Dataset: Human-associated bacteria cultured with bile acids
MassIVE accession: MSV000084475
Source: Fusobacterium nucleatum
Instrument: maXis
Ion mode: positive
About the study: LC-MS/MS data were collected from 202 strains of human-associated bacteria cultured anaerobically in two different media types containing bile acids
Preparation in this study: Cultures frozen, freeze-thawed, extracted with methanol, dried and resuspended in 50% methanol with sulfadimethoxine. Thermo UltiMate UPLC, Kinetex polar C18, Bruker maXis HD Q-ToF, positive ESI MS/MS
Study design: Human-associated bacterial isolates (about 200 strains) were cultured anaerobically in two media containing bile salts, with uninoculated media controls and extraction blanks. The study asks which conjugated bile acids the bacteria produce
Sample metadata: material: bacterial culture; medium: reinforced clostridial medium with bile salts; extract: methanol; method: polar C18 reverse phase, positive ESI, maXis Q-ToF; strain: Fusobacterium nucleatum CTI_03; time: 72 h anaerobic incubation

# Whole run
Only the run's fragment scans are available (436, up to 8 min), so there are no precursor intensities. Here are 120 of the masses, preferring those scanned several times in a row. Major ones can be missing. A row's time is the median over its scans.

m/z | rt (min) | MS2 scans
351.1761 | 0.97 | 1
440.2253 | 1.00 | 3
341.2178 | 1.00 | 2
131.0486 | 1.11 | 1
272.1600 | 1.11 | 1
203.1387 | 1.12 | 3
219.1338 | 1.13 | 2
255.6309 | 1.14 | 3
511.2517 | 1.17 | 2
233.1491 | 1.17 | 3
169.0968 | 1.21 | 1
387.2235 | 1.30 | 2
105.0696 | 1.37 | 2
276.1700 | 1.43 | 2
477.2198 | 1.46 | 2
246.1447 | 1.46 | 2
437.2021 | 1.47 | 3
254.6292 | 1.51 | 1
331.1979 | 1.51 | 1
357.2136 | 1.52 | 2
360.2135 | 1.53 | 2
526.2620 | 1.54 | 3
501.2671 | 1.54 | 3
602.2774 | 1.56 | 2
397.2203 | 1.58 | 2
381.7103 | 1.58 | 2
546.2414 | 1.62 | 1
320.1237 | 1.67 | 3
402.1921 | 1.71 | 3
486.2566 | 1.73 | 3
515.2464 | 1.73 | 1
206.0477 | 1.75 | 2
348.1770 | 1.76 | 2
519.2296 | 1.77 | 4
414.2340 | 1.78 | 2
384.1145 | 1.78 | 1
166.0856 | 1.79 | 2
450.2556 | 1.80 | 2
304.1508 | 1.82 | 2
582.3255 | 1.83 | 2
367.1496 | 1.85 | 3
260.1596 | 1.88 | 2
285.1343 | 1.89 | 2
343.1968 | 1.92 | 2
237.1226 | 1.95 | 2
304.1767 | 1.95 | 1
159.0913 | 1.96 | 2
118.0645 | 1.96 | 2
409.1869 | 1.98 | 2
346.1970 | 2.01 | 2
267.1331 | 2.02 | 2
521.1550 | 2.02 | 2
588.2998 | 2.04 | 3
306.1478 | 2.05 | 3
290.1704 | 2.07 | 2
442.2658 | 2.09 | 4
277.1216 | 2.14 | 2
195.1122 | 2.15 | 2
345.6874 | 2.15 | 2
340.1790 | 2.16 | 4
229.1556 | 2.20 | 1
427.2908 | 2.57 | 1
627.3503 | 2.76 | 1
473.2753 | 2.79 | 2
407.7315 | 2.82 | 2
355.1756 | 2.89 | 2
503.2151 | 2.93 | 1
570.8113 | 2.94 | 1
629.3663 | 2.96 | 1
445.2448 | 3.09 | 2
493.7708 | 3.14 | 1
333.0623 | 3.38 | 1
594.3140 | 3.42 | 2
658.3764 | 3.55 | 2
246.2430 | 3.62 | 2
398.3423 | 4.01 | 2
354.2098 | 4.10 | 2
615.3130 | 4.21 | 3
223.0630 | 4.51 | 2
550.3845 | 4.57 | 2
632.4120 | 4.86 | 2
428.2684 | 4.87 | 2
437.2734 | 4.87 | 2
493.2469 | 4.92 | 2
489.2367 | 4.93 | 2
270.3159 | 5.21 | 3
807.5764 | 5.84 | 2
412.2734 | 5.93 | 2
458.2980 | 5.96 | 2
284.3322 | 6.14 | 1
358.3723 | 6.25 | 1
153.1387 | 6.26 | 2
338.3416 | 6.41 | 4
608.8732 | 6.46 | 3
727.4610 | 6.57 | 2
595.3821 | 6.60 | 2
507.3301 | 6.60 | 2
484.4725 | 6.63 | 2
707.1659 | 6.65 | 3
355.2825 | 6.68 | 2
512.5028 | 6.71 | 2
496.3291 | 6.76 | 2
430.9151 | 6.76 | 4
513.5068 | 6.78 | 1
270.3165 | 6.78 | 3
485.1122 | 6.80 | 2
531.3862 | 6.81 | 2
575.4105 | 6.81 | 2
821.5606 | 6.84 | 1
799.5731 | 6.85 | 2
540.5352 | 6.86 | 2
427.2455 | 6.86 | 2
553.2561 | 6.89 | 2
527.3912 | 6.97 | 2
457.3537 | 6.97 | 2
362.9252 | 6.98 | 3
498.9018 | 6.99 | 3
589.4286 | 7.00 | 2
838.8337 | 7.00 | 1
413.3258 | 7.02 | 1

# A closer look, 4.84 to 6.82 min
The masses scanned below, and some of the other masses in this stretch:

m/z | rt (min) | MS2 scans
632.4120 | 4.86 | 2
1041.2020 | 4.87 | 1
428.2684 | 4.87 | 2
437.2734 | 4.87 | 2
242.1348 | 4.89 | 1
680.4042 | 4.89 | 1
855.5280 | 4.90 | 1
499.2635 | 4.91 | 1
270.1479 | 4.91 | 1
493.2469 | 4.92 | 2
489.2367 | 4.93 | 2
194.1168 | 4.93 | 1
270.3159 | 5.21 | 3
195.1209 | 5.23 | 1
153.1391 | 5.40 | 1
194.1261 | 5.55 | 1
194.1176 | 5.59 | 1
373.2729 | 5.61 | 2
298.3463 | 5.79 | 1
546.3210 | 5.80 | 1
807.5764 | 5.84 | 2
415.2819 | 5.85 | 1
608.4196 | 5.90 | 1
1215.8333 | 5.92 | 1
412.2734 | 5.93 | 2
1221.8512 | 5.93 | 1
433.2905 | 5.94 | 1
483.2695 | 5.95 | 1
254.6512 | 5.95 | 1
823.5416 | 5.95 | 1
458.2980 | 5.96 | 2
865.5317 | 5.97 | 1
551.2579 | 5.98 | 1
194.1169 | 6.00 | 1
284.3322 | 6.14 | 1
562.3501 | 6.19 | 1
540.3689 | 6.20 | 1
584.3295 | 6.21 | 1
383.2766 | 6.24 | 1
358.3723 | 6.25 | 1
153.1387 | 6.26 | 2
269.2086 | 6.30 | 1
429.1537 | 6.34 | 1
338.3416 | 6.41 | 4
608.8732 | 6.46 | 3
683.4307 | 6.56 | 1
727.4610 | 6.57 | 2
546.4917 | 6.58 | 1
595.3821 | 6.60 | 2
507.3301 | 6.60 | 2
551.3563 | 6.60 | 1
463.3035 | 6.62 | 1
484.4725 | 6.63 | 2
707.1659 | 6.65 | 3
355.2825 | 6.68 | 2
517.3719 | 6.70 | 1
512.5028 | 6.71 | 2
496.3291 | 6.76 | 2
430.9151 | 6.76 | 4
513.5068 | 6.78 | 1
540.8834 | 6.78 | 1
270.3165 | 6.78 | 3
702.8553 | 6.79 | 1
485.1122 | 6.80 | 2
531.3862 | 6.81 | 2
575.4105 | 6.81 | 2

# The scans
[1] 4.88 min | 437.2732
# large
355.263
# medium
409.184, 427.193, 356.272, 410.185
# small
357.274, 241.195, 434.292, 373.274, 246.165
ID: Tentative composition C25H41O4S+. A better scan would help confirm this.

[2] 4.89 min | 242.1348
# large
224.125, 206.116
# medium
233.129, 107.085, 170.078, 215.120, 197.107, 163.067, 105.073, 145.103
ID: Losses from the precursor: H2O to 224.125. No confident formula. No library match.

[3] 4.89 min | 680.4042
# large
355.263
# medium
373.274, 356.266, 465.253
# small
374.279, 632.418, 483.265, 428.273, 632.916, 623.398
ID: Tentative composition C36H58NO11+. A better scan would help confirm this.
Peaks: 373.274: C24H37O3+ | 355.263: C24H35O2+

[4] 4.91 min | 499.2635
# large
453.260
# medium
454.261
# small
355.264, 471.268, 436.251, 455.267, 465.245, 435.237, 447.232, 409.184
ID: Tentative composition C27H40NaO7+. A better scan would help confirm this.
Peaks: 471.268: C26H40NaO6+ loss of CO | 453.260: C26H38NaO5+ loss of CH2O2 | 447.232: C23H36NaO7+ loss of C4H4 | 355.264: C24H35O2+ loss of C3H5NaO5

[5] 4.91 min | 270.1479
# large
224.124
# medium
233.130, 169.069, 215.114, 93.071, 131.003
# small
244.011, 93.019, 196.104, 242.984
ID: Tentative composition C17H20NO2+. A better scan would help confirm this. Some main peaks are unassigned, so the spectrum may be mixed.

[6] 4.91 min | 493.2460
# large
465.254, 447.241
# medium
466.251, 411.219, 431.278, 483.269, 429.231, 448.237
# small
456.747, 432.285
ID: Tentative composition C27H33N4O5+. A better scan would help confirm this.

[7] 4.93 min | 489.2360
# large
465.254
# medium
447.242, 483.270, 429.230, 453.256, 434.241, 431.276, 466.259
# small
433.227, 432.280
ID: Losses from the precursor: HCl to 453.256. No confident formula. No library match.

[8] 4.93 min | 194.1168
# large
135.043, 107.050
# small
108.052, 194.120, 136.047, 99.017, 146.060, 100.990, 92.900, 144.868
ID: Tentative composition C11H16NO2+. A better scan would help confirm this.
Peaks: 146.060: C9H8NO+ | 135.043: C8H7O2+ loss of C3H9N
Ranked candidates for C11H16NO2 [M]+: (4-carboxyphenyl)methyl-trimethylazanium, C[N+](C)(C)Cc1ccc(C(=O)O)cc1: 0.10 | something else: 0.90

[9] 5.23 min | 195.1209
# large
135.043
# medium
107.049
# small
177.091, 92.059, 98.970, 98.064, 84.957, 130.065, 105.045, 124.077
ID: The ion is C11H16NO2+. The selected precursor is its M+1 isotope peak.

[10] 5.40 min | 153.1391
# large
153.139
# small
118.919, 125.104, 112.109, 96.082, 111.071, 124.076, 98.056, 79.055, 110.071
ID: Tentative composition C9H17N2+.

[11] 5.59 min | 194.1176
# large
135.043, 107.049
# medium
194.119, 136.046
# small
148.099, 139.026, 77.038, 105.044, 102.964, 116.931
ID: The ion is C11H16NO2+. A better scan would help confirm this.
Peaks: 194.119: C11H16NO2+ (precursor) | 135.043: C8H7O2+ loss of C3H9N | 107.049: C7H7O+ loss of C4H9NO | 77.038: C6H5+ loss of C5H11NO2

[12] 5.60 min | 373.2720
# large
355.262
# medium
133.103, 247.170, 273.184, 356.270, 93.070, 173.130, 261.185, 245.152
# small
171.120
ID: The ion is C24H37O3+. A better scan would help confirm this.
Peaks: 356.270: C24H36O2+• | 355.262: C24H35O2+ loss of H2O | 273.184: C18H25O2+ loss of C6H12O | 261.185: C17H25O2+ loss of C7H12O | 247.170: C16H23O2+ loss of C8H14O | 245.152: C16H21O2+ loss of C8H16O | 93.070: C7H9+

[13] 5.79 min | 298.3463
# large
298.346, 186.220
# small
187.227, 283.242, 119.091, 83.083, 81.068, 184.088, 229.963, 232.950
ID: Tentative composition C20H44N+.
Peaks: 298.346: C20H44N+ (precursor) | 186.220: C12H28N+ loss of C8H16

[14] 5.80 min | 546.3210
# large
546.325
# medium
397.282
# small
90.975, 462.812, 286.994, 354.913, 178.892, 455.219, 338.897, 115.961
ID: No confident formula. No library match.

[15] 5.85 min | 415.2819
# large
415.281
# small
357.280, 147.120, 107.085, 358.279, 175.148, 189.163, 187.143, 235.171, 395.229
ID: [M+Na]+ of C24H40O4; a weak lead is Deoxycholic acid, CC(CCC(=O)O)C1CCC2C3CCC4CC(O)CCC4(C)C3CC(O)C12C or something close to it. Likely class: Steroids and steroid derivatives.
Peaks: 415.281: C24H40NaO4+ (precursor) | 357.280: C24H37O2+ | 189.163: C14H21+ | 175.148: C13H19+ | 107.085: C8H11+
Ranked candidates for C24H40O4 [M+Na]+: Deoxycholic acid, CC(CCC(=O)O)C1CCC2C3CCC4CC(O)CCC4(C)C3CC(O)C12C: 0.10 | 1beta,3alpha-Dihydroxy-5beta-cholan-24-oic Acid, CC(CCC(=O)O)C1CCC2C3CCC4CC(O)CC(O)C4(C)C3CCC12C: 0.09 | Hyodeoxycholic acid, CC(CCC(=O)O)C1CCC2C3CC(O)C4CC(O)CCC4(C)C3CCC12C: 0.08 | ChenoDeoxyCholic acid, CC(CCC(=O)O)C1CCC2C3C(O)CC4CC(O)CCC4(C)C3CCC12C: 0.04 | something else: 0.69

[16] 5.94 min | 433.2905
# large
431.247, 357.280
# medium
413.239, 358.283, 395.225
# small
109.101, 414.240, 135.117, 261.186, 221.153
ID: Tentative composition C24H42NaO5+. This ion alone may not settle the call. Some main peaks are unassigned, so the spectrum may be mixed.

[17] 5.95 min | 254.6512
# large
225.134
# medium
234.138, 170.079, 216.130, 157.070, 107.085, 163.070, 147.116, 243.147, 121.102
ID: No confident formula. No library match.

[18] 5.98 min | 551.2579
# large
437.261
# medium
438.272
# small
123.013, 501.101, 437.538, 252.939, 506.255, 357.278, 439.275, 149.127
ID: Tentative composition C30H40NaO8+. A better scan would help confirm this. Some main peaks are unassigned, so the spectrum may be mixed.

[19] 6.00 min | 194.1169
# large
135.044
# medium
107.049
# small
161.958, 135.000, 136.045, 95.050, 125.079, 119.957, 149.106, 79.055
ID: The ion is C11H16NO2+. A better scan would help confirm this.
Peaks: 135.044: C8H7O2+ loss of C3H9N | 107.049: C7H7O+ loss of C4H9NO
Ranked candidates: (4-carboxyphenyl)methyl-trimethylazanium, C[N+](C)(C)Cc1ccc(C(=O)O)cc1 as [M]+: 0.11 | 2-phenyl-2-(trimethylazaniumyl)acetate, C[N+](C)(C)C(C(=O)[O-])c1ccccc1 as [M+H]+: 0.03 | C[N+](C)(C)CC(=O)c1ccc(O)cc1 as [M]+ (in silico): 0.03 | something else: 0.83

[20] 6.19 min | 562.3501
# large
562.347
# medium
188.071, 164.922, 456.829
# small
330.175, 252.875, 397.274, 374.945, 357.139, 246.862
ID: The ion is C33H49NNaO5+. A better scan would help confirm this.

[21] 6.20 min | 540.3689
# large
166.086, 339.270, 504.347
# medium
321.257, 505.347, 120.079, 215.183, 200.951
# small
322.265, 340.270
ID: [M+H]+ of C33H49NO5; a weak lead is Phenylalanine conjugated chenodeoxycholic acid, CC(CCC(=O)NC(Cc1ccccc1)C(=O)O)C1CCC2C3C(O)CC4CC(O)CCC4(C)C3CCC12C or something close to it. A better scan would help confirm this.
Peaks: 504.347: C33H46NO3+ loss of 2 H2O | 322.265: C24H34+• | 321.257: C24H33+ | 166.086: C9H12NO2+
Ranked candidates for C33H49NO5 [M+H]+: Phenylalanine conjugated chenodeoxycholic acid, CC(CCC(=O)NC(Cc1ccccc1)C(=O)O)C1CCC2C3C(O)CC4CC(O)CCC4(C)C3CCC12C: 0.13 | Phe-DCA, CC(CCC(=O)NC(Cc1ccccc1)C(=O)O)C1CCC2C3CCC4CC(O)CCC4(C)C3CC(O)C12C: 0.10 | something else: 0.77

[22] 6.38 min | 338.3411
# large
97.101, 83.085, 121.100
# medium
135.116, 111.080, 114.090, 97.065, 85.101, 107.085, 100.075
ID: Ion C22H44NO+, likely [M+H]+ of C22H43NO; structure open. Likely class: Fatty Acyls.
Peaks: 135.116: C10H15+ | 121.100: C9H13+ | 111.080: C7H11O+ | 107.085: C8H11+ | 100.075: C5H10NO+ | 97.101: C7H13+ | 97.065: C6H9O+ | 85.101: C6H13+ | 83.085: C6H11+

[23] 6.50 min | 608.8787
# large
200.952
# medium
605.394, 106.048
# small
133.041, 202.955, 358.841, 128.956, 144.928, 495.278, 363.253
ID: Likely inorganic or metal-containing ion.

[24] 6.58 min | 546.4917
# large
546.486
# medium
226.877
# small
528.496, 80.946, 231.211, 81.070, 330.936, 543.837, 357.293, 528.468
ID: Tentative composition C35H64NO3+. A better scan would help confirm this.

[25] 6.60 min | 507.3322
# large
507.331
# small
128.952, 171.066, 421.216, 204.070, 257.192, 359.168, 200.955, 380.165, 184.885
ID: Tentative composition C29H47O7+. A better scan would help confirm this.

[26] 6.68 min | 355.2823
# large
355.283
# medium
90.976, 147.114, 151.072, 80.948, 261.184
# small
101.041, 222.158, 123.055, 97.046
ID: Tentative composition C21H39O4+. A better scan would help confirm this. Some main peaks are unassigned, so the spectrum may be mixed.

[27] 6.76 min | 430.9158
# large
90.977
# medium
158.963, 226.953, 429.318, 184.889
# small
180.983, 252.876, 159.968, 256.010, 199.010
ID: Likely salt cluster ion.

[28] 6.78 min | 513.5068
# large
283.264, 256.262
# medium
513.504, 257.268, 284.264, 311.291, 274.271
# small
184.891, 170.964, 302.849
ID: The ion is C32H66NO3+. The selected precursor is its M+1 isotope peak.

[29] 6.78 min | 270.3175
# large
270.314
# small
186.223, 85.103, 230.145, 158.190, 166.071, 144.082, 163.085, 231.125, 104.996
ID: The ion is C18H40N+. A better scan would help confirm this.

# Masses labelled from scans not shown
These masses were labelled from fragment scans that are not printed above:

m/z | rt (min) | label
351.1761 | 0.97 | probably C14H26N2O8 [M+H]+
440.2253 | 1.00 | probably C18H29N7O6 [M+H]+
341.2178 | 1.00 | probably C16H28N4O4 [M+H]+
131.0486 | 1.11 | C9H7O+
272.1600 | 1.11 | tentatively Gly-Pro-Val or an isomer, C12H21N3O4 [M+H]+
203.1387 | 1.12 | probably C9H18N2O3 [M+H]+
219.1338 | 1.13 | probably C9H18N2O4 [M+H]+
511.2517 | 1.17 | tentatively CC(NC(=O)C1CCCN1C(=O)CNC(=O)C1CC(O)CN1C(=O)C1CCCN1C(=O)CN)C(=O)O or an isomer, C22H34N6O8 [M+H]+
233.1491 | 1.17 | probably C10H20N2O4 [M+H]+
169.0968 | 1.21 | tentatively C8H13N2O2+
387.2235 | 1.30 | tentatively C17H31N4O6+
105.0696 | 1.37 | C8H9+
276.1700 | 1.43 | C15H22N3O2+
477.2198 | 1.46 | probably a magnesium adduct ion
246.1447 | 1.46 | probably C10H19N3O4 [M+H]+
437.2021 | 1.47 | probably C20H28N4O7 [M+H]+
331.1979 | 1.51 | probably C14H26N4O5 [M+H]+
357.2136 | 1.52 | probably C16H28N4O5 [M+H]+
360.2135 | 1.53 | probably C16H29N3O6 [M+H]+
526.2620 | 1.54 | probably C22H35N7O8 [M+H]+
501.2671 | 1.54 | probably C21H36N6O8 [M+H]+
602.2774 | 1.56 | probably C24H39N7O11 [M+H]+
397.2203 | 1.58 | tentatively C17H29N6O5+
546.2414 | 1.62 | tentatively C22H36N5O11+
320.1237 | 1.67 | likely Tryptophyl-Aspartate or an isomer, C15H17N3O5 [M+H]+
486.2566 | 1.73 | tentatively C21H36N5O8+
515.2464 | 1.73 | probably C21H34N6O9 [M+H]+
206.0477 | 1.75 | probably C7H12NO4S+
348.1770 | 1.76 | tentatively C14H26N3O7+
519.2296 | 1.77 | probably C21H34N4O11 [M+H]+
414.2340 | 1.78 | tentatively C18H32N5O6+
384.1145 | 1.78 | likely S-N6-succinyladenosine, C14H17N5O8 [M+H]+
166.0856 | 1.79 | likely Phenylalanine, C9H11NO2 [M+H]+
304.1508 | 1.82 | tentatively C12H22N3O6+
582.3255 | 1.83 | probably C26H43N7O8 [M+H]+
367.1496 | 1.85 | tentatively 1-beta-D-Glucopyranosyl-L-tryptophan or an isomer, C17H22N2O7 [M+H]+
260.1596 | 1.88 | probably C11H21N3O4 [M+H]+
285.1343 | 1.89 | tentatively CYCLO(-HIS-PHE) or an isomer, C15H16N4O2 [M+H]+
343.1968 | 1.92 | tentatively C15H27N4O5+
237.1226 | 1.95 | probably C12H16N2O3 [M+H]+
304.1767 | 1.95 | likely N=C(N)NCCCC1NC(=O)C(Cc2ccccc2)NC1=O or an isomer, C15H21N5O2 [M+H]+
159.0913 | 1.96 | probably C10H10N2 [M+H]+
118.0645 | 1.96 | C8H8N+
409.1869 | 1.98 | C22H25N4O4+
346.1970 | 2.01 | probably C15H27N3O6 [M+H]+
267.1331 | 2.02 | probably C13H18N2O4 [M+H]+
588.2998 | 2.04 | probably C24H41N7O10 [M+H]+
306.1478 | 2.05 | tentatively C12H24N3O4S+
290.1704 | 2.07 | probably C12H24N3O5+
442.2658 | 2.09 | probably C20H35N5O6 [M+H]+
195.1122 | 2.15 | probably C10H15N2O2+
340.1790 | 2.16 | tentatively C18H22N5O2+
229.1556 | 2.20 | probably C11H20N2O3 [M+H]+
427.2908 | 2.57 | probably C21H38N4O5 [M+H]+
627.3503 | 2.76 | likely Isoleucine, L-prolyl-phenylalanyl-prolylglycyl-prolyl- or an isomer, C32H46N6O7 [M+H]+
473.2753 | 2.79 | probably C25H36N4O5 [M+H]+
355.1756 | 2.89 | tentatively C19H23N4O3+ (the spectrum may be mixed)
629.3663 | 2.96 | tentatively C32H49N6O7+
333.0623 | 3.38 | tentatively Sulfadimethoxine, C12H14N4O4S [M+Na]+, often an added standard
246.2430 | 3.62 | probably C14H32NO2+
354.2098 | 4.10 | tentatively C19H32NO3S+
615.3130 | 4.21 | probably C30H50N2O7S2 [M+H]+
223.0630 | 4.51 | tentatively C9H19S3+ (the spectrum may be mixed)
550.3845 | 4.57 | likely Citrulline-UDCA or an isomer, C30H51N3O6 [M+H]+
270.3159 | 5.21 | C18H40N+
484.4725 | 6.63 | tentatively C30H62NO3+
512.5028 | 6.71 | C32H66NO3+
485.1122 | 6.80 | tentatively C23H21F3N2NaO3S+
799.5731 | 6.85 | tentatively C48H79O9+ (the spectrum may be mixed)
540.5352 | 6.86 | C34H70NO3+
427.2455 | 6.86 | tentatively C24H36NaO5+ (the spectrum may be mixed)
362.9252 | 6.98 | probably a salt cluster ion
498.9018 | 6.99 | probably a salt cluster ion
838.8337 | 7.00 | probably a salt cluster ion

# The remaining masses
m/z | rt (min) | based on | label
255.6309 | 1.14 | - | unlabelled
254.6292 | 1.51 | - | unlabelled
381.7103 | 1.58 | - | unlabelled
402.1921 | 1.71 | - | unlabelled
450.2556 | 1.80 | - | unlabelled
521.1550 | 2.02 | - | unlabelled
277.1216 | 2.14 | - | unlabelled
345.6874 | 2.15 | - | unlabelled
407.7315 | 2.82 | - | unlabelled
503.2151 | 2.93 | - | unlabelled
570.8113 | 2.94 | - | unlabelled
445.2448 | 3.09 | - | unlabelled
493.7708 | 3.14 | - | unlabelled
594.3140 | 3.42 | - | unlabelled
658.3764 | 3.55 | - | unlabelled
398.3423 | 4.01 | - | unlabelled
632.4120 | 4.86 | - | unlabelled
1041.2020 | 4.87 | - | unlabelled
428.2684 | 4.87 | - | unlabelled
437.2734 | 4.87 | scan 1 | tentatively C25H41O4S+
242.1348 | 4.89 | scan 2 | unlabelled
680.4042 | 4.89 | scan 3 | tentatively C36H58NO11+
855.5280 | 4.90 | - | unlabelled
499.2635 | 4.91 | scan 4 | tentatively C27H40NaO7+
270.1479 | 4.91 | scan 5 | tentatively C17H20NO2+ (the spectrum may be mixed)
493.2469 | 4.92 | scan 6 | tentatively C27H33N4O5+
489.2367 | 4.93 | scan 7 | unlabelled
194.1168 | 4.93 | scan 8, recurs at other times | tentatively C11H16NO2+ (perhaps background, or a peak's tail)
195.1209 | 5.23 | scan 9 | perhaps an isotope peak of C11H16NO2+
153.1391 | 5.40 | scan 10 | tentatively C9H17N2+
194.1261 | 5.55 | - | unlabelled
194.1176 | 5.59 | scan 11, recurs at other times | probably C11H16NO2+ (perhaps background, or a peak's tail)
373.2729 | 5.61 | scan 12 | probably C24H37O3+
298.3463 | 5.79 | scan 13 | tentatively C20H44N+
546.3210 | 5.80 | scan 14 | unlabelled
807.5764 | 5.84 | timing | probably [2M+Na]+ of the molecule that gives 415.2819 (tentatively Deoxycholic acid or an isomer)
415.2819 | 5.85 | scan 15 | tentatively Deoxycholic acid or an isomer, C24H40O4 [M+Na]+
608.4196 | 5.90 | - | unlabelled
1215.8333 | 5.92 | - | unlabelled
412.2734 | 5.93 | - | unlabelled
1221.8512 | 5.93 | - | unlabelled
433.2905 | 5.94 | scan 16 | tentatively C24H42NaO5+ (the spectrum may be mixed)
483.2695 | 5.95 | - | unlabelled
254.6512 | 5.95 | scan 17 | unlabelled
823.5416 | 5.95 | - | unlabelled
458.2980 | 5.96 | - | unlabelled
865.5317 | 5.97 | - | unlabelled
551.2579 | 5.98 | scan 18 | tentatively C30H40NaO8+ (the spectrum may be mixed)
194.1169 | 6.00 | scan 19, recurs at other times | probably C11H16NO2+ (perhaps background, or a peak's tail)
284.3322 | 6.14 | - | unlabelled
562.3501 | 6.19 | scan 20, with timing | probably [M+Na]+ of the molecule that gives 540.3689 (C33H49NO5)
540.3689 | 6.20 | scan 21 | tentatively Phenylalanine conjugated chenodeoxycholic acid or an isomer, C33H49NO5 [M+H]+
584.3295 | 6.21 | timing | probably [M+2Na-H]+ of the molecule that gives 540.3689 (C33H49NO5)
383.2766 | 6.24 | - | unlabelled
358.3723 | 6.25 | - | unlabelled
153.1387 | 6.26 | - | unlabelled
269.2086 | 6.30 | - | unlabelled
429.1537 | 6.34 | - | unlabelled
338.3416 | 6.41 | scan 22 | probably C22H43NO [M+H]+
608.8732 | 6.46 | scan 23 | probably an inorganic or metal-containing ion
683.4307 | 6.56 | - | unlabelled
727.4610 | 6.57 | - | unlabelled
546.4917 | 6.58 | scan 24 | tentatively C35H64NO3+
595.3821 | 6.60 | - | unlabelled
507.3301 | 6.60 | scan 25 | tentatively C29H47O7+
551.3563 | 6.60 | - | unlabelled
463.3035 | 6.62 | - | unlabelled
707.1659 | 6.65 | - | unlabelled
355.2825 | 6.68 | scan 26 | tentatively C21H39O4+ (the spectrum may be mixed)
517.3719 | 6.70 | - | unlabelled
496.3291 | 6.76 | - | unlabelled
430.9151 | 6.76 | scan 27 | probably a salt cluster ion
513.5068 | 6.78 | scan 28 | perhaps an isotope peak of C32H66NO3+
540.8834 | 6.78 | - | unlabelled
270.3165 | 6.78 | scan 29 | probably C18H40N+
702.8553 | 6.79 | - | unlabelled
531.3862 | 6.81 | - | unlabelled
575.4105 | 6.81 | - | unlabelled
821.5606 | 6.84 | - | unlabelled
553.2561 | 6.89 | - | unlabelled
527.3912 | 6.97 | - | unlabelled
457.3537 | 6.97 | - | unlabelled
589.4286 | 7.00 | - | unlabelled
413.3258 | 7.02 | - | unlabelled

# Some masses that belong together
- At 5.85 min, 2 masses probably come from one molecule, tentatively Deoxycholic acid or an isomer (C24H40O4): 415.2819 [M+Na]+ and 807.5764 [2M+Na]+.
- At 6.20 min, 3 masses probably come from one molecule, tentatively Phenylalanine conjugated chenodeoxycholic acid or an isomer (C33H49NO5): 540.3689 [M+H]+, 562.3501 [M+Na]+ and 584.3295 [M+2Na-H]+.